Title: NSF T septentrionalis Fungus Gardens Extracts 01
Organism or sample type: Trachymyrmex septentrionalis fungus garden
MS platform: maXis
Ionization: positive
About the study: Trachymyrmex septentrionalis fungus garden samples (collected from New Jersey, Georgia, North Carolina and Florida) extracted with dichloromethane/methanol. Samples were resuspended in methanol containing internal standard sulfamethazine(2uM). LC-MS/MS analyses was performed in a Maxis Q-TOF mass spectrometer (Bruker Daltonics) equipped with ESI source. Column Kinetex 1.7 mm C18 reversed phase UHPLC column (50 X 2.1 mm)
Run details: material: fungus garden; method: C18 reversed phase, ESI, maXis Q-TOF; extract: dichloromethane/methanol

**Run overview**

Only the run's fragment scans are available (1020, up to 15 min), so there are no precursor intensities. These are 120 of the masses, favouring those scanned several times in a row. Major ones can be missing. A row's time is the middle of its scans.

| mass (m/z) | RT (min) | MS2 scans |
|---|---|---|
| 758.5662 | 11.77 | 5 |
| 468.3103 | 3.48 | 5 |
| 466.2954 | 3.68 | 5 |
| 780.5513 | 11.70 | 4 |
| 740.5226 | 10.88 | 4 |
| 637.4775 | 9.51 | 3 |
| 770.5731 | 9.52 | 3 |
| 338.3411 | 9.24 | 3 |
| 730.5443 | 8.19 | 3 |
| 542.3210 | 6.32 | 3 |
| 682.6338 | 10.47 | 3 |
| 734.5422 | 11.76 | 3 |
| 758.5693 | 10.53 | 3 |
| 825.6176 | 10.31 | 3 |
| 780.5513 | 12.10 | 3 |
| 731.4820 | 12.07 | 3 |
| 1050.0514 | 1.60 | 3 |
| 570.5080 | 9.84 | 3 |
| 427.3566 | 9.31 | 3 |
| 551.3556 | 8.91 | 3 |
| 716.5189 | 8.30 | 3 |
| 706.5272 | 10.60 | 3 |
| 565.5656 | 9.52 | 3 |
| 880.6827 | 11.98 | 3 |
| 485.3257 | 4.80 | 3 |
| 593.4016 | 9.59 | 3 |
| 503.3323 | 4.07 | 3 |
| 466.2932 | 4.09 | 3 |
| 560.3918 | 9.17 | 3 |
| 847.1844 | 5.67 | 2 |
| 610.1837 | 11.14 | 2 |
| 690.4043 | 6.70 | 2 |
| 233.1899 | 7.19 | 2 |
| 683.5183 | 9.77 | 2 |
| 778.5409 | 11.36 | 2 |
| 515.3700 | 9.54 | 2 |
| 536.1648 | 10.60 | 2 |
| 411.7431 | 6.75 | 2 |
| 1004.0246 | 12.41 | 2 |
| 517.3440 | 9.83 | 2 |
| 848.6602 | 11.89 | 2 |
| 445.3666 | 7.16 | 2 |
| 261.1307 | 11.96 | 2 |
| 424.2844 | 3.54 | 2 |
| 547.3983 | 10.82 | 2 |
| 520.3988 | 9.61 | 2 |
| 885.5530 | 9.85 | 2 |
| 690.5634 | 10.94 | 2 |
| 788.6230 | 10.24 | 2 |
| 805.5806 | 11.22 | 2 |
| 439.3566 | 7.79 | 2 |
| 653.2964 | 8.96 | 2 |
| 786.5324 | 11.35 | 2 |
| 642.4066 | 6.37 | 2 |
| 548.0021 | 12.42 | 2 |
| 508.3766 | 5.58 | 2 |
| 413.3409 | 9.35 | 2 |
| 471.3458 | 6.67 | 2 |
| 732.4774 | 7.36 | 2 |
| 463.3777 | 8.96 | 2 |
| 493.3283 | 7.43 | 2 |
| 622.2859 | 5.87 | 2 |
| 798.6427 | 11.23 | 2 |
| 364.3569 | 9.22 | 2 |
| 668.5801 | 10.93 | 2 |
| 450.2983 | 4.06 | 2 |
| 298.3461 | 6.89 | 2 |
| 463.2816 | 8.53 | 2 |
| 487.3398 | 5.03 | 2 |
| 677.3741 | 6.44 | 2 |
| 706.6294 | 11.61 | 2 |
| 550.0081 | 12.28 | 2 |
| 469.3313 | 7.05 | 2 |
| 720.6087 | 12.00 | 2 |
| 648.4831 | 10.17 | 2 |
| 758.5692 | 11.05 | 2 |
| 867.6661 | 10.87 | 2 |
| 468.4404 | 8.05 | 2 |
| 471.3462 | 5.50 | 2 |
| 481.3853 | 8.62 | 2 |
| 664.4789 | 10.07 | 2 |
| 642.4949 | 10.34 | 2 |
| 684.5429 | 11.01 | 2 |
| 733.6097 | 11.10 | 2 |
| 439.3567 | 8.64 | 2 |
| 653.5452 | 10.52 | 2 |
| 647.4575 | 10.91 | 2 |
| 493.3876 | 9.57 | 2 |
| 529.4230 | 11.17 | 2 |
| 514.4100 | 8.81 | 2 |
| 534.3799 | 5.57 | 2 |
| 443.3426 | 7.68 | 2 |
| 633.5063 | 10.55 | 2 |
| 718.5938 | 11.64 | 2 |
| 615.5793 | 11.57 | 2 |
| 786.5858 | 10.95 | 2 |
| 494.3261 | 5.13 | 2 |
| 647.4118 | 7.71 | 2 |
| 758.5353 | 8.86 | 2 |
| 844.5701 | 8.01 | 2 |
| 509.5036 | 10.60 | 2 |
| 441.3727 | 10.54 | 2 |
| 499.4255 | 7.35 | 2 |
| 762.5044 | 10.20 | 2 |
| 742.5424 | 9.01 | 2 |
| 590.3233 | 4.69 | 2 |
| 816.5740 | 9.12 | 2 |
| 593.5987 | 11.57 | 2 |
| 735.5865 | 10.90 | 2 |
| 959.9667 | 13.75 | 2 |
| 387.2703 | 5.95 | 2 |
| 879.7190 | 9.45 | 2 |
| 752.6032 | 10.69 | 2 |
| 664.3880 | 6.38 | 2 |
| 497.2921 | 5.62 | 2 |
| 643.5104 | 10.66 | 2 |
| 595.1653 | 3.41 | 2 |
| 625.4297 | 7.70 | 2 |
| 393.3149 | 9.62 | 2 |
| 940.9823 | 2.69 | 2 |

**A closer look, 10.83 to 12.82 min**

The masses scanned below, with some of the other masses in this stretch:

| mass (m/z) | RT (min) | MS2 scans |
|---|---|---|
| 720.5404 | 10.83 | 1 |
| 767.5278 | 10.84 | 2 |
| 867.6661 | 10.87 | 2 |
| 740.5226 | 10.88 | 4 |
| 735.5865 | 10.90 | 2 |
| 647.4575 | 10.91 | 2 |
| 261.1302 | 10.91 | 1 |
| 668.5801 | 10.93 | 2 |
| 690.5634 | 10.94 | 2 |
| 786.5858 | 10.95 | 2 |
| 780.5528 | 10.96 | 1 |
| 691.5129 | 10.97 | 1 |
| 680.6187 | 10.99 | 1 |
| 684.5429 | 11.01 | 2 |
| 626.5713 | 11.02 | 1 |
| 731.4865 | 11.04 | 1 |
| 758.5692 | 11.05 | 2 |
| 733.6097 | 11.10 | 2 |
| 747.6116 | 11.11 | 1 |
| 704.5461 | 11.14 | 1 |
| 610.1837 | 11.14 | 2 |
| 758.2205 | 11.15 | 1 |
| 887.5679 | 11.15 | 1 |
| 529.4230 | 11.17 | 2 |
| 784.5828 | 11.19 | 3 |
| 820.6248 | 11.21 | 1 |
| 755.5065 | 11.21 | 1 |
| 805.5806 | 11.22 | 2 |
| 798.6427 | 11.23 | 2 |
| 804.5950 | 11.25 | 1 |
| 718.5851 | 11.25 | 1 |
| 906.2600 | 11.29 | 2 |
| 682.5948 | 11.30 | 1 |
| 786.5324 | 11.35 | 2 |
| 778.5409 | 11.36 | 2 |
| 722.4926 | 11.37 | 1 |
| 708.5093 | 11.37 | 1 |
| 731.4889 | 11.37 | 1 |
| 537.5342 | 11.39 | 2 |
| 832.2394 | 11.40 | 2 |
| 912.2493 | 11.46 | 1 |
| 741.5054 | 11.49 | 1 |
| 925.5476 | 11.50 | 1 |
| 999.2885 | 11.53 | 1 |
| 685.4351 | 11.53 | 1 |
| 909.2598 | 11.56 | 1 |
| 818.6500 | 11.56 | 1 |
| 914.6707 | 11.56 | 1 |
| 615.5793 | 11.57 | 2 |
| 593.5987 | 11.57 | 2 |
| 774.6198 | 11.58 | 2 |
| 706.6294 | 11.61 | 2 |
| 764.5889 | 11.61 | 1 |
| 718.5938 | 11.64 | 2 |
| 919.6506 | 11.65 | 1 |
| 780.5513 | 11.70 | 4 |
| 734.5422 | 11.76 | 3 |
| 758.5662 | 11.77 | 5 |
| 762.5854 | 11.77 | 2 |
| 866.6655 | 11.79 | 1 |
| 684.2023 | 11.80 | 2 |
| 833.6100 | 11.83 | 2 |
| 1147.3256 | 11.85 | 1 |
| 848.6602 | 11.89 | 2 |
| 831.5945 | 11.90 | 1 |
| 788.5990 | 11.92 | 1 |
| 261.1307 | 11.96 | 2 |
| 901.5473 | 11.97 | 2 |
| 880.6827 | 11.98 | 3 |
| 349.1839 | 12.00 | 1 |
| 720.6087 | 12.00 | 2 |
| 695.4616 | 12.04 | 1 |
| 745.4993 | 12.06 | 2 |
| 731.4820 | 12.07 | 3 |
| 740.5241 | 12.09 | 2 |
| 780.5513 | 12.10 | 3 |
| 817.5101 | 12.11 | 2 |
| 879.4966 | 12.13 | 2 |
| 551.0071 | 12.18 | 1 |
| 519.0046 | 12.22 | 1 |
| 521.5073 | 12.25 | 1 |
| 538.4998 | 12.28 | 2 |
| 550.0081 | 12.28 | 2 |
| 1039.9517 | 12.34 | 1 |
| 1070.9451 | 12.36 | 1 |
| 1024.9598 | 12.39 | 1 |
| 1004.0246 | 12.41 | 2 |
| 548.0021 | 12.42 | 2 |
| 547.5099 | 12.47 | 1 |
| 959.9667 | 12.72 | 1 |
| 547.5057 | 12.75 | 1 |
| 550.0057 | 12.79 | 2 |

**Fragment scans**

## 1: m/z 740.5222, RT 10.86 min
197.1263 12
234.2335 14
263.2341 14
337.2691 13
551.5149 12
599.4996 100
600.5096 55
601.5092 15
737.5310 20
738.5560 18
[M+H]+ of PE 36:4, C41H74NO8P (rule-based lipid annotation). Only the total of carbons and double bonds is known.
Peak formulas, by exact mass:
  600.5096 = C35H71NO4P+

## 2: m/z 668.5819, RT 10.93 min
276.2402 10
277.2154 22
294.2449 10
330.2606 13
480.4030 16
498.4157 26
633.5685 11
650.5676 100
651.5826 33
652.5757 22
Best ion formula, uncertain: C40H78NO6+.

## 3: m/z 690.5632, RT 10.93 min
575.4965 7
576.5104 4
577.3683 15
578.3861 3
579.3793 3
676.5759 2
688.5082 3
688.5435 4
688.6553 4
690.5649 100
Best ion formula, uncertain: C40H77NNaO6+. This ion alone may not settle the call.

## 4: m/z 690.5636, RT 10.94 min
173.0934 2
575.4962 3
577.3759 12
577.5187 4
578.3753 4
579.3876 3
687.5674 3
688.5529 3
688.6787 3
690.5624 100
Best ion formula, uncertain: C40H77NNaO6+. This ion alone may not settle the call.

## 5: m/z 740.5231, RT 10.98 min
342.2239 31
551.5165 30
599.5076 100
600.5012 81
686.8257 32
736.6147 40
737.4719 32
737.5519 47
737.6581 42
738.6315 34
Best ion formula, uncertain: C41H75NO8P+.

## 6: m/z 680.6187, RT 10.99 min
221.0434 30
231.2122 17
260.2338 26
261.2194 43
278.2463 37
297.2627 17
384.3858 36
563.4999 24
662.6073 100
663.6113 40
Ion C42H82NO5+, likely [M+H]+ of C42H81NO5; structure open.

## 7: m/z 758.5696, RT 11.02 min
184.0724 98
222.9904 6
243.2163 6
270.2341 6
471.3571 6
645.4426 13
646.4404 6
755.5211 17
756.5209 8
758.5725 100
Lipid: PC 34:2 (C42H80NO8P, [M+H]+).
Peak formulas, by exact mass:
  184.0724 = C5H15NO4P+
  471.3571 = C27H52O4P+
  758.5725 = C42H81NO8P+ (precursor)

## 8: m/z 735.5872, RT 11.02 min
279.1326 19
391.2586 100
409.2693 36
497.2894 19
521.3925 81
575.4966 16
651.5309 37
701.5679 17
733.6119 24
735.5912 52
Best ion formula, uncertain: C43H79N2O7+. Estimated probability 0.56.
Peak formulas, by exact mass:
  279.1326 = C14H19N2O4+
  391.2586 = C22H35N2O4+
  409.2693 = C22H37N2O5+
  521.3925 = C30H53N2O5+
  575.4966 = C32H67N2O6+
  735.5912 = C43H79N2O7+ (precursor)

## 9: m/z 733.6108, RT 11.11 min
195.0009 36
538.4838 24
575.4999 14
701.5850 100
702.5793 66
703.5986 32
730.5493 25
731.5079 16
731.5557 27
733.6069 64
Precursor loses CH2O to 703.5986, CH4O to 701.5850.

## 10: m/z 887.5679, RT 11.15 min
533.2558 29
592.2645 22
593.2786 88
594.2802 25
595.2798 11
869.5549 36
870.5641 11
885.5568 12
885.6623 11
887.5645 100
Ion C55H75N4O6+, likely [M+H]+ of C55H74N4O6; structure open. Estimated probability 0.93.
Peak formulas, by exact mass:
  593.2786 = C37H39NO6+•
  595.2798 = C36H39N2O6+
  869.5549 = C55H73N4O5+ (H2O lost)
  870.5641 = C55H74N4O5+•
  887.5645 = C55H75N4O6+ (precursor)

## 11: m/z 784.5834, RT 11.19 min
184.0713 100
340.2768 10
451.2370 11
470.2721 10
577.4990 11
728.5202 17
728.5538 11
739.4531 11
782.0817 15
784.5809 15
Best ion formula, uncertain: C44H83NO8P+.

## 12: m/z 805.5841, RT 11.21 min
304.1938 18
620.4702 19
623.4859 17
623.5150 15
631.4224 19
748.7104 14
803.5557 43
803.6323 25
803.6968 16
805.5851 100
Best ion formula, uncertain: C46H82N2O7P+. This ion alone may not settle the call.

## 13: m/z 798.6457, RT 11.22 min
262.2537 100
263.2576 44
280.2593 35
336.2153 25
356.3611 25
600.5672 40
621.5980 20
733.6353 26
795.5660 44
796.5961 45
Ion C46H88NO9+, likely [M+H]+ of C46H87NO9; structure open.

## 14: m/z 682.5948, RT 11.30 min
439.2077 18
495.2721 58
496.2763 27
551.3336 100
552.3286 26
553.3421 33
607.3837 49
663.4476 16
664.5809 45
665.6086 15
Best ion formula, uncertain: C41H80NO6+. This scan alone may not settle the call. Some main peaks are unassigned, so the spectrum may be mixed.

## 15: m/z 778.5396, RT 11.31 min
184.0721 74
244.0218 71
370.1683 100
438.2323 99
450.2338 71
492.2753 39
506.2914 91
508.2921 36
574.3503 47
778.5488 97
PC 36:6, C44H76NO8P, [M+H]+; phosphatidylcholine by its class-specific fragments.
Peak formulas, by exact mass:
  244.0218 = C5H11NO8P+
  370.1683 = C22H27O3P+•
  574.3503 = C29H53NO8P+

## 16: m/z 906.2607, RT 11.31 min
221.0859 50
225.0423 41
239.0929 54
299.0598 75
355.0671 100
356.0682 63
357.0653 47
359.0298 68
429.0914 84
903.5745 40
Reads as siloxane background ion. This scan alone may not settle the call. Estimated probability 0.93.

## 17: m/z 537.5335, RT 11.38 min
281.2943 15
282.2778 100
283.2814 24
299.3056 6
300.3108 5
Tentatively N-[2-(hexadecanoylamino)ethyl]hexadecanamide, CCCCCCCCCCCCCCCC(=O)NCCNC(=O)CCCCCCCCCCCCCCC or a related isomer (C34H68N2O2, [M+H]+). Estimated probability 0.67. Likely class: Fatty Acyls.
Peak formulas, by exact mass:
  281.2943 = C18H37N2+
  282.2778 = C18H36NO+
  299.3056 = C18H39N2O+

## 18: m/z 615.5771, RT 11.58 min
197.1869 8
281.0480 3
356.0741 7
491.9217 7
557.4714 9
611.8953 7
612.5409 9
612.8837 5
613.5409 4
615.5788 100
Best ion formula, uncertain: C38H76N2NaO2+. This ion alone may not settle the call.

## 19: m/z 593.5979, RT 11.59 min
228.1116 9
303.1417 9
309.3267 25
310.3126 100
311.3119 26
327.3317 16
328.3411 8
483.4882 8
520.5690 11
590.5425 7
The ion is C38H77N2O2+. This scan alone may not settle the call.

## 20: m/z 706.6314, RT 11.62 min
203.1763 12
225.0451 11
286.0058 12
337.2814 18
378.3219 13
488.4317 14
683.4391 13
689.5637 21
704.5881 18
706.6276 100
The ion is C42H85NNaO5+. This ion alone may not settle the call.

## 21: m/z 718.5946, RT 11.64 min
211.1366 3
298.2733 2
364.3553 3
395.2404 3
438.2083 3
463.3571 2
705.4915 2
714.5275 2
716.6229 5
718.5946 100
The ion is C42H81NNaO6+. This ion alone may not settle the call.

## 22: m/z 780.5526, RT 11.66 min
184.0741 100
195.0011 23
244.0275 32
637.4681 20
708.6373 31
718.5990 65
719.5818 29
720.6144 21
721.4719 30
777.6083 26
The ion is C42H80NNaO8P+. This ion alone may not settle the call.

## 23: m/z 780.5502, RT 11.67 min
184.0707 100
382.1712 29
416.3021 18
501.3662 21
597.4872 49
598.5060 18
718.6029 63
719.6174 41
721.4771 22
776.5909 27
Best ion formula, uncertain: C44H79NO8P+. This scan alone may not settle the call.

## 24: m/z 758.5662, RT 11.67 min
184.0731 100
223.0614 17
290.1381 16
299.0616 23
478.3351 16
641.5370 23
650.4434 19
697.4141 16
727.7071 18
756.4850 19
Level 3: PC 34:2 | C42H80NO8P | [M+H]+.
Peak formulas, by exact mass:
  184.0731 = C5H15NO4P+
  290.1381 = C16H20NO4+

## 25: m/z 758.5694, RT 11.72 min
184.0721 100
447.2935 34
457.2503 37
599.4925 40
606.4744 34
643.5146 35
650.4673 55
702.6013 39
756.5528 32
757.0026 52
PC 34:2, C42H80NO8P, [M+H]+; phosphatidylcholine by its class-specific fragments.

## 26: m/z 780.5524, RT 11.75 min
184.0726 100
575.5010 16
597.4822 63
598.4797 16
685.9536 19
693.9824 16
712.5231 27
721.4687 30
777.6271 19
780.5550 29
The ion is C42H80NNaO8P+. This ion alone may not settle the call. Estimated probability 0.97.
Peak formulas, by exact mass:
  712.5231 = C38H76NNaO7P+ (C4H4O lost)
  780.5550 = C42H80NNaO8P+ (precursor)

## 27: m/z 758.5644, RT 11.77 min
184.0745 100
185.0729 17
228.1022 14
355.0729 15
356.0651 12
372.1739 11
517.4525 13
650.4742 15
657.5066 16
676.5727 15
phosphatidylcholine; PC 34:2; C42H80NO8P; [M+H]+.
Peak formulas, by exact mass:
  228.1022 = C14H14NO2+
  650.4742 = C34H69NO8P+

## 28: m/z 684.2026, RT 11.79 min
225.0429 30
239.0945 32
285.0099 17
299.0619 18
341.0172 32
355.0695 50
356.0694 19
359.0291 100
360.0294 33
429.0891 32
Reads as siloxane background ion. Estimated probability 0.95.

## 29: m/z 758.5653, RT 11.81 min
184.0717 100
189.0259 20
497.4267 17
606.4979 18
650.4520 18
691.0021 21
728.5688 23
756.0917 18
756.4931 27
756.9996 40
The ion is C42H81NO8P+. This scan alone may not settle the call.

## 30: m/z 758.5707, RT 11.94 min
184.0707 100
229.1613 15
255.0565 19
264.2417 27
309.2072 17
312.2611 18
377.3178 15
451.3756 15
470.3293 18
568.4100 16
The ion is C42H81NO8P+. This scan alone may not settle the call.

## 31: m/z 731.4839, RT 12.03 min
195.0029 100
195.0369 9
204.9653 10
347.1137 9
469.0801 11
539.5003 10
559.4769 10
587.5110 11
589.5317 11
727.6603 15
Ion C37H73NaO10P+, likely [M+Na]+ of C37H73O10P; structure open. Estimated probability 0.73. Likely class: Glycerophospholipids. This scan alone may not settle the call.
Peak formulas, by exact mass:
  195.0029 = C3H9NaO6P+
  539.5003 = C34H67O4+

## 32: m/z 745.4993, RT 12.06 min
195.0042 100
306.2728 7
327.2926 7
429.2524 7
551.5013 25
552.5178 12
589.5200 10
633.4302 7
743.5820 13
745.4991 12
Best ion formula, uncertain: C38H75NaO10P+.

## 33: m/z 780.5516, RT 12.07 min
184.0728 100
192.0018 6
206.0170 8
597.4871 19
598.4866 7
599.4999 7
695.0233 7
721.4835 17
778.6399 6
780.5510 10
Ion C44H79NO8P+, likely [M+H]+ of C44H78NO8P; structure open. Estimated probability 0.85.
Peak formulas, by exact mass:
  184.0728 = C5H15NO4P+
  599.4999 = C39H67O4+
  780.5510 = C44H79NO8P+ (precursor)

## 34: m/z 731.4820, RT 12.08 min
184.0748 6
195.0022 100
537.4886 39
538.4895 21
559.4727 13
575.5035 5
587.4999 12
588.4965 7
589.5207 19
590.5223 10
Ion C37H73NaO10P+, likely [M+Na]+ of C37H73O10P; structure open. Estimated probability 0.79. Likely class: Glycerophospholipids.
Peak formulas, by exact mass:
  195.0022 = C3H9NaO6P+
  537.4886 = C34H65O4+
  559.4727 = C36H63O4+
  587.4999 = C36H68NaO4+

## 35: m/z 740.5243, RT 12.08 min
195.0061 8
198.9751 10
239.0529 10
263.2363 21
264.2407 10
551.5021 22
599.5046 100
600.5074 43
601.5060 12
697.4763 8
Ion C41H75NO8P+, likely [M+H]+ of C41H74NO8P; structure open. Estimated probability 0.72.
Peak formulas, by exact mass:
  263.2363 = C18H31O+
  551.5021 = C35H67O4+
  599.5046 = C39H67O4+
  697.4763 = C39H70O8P+ (C2H5N lost)

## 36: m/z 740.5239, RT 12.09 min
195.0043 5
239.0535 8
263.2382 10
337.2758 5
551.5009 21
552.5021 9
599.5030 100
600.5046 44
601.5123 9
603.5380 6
phosphatidylethanolamine; PE 36:4; C41H74NO8P; [M+H]+. Sum composition; the individual chains are not resolved.
Peak formulas, by exact mass:
  195.0043 = C5H8O6P+
  551.5009 = C35H67O4+
  599.5030 = C39H67O4+

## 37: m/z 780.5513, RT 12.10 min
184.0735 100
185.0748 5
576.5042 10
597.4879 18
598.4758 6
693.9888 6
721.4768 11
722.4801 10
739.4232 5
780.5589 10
Probably PC 36:5, C44H78NO8P, as [M+H]+. Estimated probability 0.86.
Peak formulas, by exact mass:
  184.0735 = C5H15NO4P+
  597.4879 = C39H65O4+
  721.4768 = C41H70O8P+ (C3H9N lost)
  780.5589 = C44H79NO8P+ (precursor)

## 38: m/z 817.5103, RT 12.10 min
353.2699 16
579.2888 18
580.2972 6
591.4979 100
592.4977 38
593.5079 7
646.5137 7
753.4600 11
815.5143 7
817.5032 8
Tentatively the lipid SQDG 32:0 (C41H78O12S, [M+Na]+). Estimated probability 0.54.
Peak formulas, by exact mass:
  353.2699 = C21H37O4+
  817.5032 = C41H78NaO12S+ (precursor)

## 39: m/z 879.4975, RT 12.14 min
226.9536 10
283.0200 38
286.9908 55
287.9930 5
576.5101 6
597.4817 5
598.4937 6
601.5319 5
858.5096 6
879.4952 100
Best ion formula, uncertain: C45H77NaO13P+.

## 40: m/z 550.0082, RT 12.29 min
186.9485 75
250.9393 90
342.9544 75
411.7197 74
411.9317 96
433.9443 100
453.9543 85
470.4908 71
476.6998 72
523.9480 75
Reads as inorganic or metal-containing ion. Estimated probability 0.65.

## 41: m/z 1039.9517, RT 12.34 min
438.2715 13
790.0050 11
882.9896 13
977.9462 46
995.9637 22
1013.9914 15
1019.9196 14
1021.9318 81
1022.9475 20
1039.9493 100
Precursor loses CO2 to 995.9637.

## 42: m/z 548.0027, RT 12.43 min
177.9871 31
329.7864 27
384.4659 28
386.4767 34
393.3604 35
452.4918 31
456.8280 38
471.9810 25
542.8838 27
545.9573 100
Reads as inorganic or metal-containing ion. Estimated probability 0.65.

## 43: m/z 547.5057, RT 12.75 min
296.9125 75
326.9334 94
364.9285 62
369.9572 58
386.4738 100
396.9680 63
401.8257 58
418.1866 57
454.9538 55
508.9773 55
Reads as inorganic or metal-containing ion. Estimated probability 0.65.

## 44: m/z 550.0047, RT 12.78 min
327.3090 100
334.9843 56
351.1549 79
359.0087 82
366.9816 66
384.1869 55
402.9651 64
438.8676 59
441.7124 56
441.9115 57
Reads as inorganic or metal-containing ion. Estimated probability 0.65.

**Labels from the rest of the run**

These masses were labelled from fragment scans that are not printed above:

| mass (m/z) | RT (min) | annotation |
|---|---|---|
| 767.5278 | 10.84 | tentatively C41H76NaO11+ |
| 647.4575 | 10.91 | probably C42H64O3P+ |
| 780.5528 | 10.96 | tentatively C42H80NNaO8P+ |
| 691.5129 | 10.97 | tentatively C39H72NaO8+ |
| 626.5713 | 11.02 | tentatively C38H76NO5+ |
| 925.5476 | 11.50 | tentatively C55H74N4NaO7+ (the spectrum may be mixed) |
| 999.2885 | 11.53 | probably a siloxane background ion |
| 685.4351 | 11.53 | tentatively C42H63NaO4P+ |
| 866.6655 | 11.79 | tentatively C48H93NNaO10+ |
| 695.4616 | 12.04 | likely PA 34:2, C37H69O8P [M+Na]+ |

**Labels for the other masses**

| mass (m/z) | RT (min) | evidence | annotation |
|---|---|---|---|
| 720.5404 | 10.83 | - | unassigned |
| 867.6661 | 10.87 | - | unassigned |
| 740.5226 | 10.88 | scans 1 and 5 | PE 36:4, C41H74NO8P [M+H]+ |
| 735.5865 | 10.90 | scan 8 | tentatively C43H79N2O7+ |
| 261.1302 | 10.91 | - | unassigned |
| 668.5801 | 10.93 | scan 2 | tentatively C40H78NO6+ |
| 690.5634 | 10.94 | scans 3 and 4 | tentatively C40H77NNaO6+ |
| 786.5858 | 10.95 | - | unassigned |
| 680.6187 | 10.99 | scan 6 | probably C42H81NO5 [M+H]+ |
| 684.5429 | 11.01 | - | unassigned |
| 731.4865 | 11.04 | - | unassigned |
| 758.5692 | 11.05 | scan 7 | PC 34:2, C42H80NO8P [M+H]+ |
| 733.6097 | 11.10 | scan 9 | unassigned |
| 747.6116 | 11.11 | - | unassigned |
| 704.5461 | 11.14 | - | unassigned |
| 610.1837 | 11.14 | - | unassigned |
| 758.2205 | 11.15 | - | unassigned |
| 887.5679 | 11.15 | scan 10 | probably C55H74N4O6 [M+H]+ |
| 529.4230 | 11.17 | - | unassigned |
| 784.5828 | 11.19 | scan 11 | tentatively C44H83NO8P+ |
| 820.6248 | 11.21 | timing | probably [M+Na]+ of the molecule that gives 798.6427 (C46H87NO9) |
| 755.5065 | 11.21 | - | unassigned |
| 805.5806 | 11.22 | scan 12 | tentatively C46H82N2O7P+ |
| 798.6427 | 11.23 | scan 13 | probably C46H87NO9 [M+H]+ |
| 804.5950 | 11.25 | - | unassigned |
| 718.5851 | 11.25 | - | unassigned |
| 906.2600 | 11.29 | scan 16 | probably a siloxane background ion |
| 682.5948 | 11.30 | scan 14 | tentatively C41H80NO6+ (the spectrum may be mixed) |
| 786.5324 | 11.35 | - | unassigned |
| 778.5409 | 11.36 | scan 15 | PC 36:6, C44H76NO8P [M+H]+ |
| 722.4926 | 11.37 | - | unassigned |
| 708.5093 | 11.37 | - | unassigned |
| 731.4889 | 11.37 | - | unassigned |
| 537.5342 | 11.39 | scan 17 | tentatively N-[2-(hexadecanoylamino)ethyl]hexadecanamide or an isomer, C34H68N2O2 [M+H]+, usually a lab contaminant |
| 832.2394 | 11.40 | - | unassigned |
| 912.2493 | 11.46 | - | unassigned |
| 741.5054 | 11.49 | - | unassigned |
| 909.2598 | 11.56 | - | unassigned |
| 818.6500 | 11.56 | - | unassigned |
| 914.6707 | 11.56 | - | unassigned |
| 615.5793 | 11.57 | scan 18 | tentatively C38H76N2NaO2+ |
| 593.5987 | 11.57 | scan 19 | probably C38H77N2O2+ |
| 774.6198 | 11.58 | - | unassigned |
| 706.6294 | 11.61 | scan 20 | probably C42H85NNaO5+ |
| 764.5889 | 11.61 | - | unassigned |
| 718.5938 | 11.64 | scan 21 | probably C42H81NNaO6+ |
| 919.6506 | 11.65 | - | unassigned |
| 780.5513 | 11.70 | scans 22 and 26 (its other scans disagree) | probably C42H80NNaO8P+ |
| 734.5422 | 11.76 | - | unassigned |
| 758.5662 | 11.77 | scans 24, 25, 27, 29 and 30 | PC 34:2, C42H80NO8P [M+H]+ |
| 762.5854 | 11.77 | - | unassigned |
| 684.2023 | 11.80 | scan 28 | probably a siloxane background ion |
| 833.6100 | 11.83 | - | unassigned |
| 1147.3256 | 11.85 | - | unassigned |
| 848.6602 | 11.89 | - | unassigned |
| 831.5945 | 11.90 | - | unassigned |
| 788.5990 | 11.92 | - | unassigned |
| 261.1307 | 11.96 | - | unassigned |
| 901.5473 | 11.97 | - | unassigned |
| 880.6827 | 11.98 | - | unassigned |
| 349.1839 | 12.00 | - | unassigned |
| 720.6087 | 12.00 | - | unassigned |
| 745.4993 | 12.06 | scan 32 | tentatively C38H75NaO10P+ |
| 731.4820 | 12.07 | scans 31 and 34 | probably C37H73O10P [M+Na]+ |
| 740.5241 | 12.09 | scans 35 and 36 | PE 36:4, C41H74NO8P [M+H]+ |
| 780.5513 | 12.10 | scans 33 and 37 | likely PC 36:5, C44H78NO8P [M+H]+ |
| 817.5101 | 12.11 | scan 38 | tentatively SQDG 32:0, C41H78O12S [M+Na]+ |
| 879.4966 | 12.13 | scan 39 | tentatively C45H77NaO13P+ |
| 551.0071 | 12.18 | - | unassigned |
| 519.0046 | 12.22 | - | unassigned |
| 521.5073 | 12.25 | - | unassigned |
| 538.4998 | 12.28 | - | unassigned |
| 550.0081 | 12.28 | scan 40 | probably an inorganic or metal-containing ion |
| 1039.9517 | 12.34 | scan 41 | unassigned |
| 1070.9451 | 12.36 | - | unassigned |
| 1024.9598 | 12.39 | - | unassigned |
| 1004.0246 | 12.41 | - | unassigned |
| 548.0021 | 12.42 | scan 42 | probably an inorganic or metal-containing ion |
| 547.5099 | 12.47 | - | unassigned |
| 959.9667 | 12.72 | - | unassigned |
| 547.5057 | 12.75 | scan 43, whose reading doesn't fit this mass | unassigned |
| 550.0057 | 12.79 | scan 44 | probably an inorganic or metal-containing ion |

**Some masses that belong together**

- At 11.23 min, 2 masses probably come from one molecule, C46H87NO9: 798.6427 [M+H]+ and 820.6248 [M+Na]+.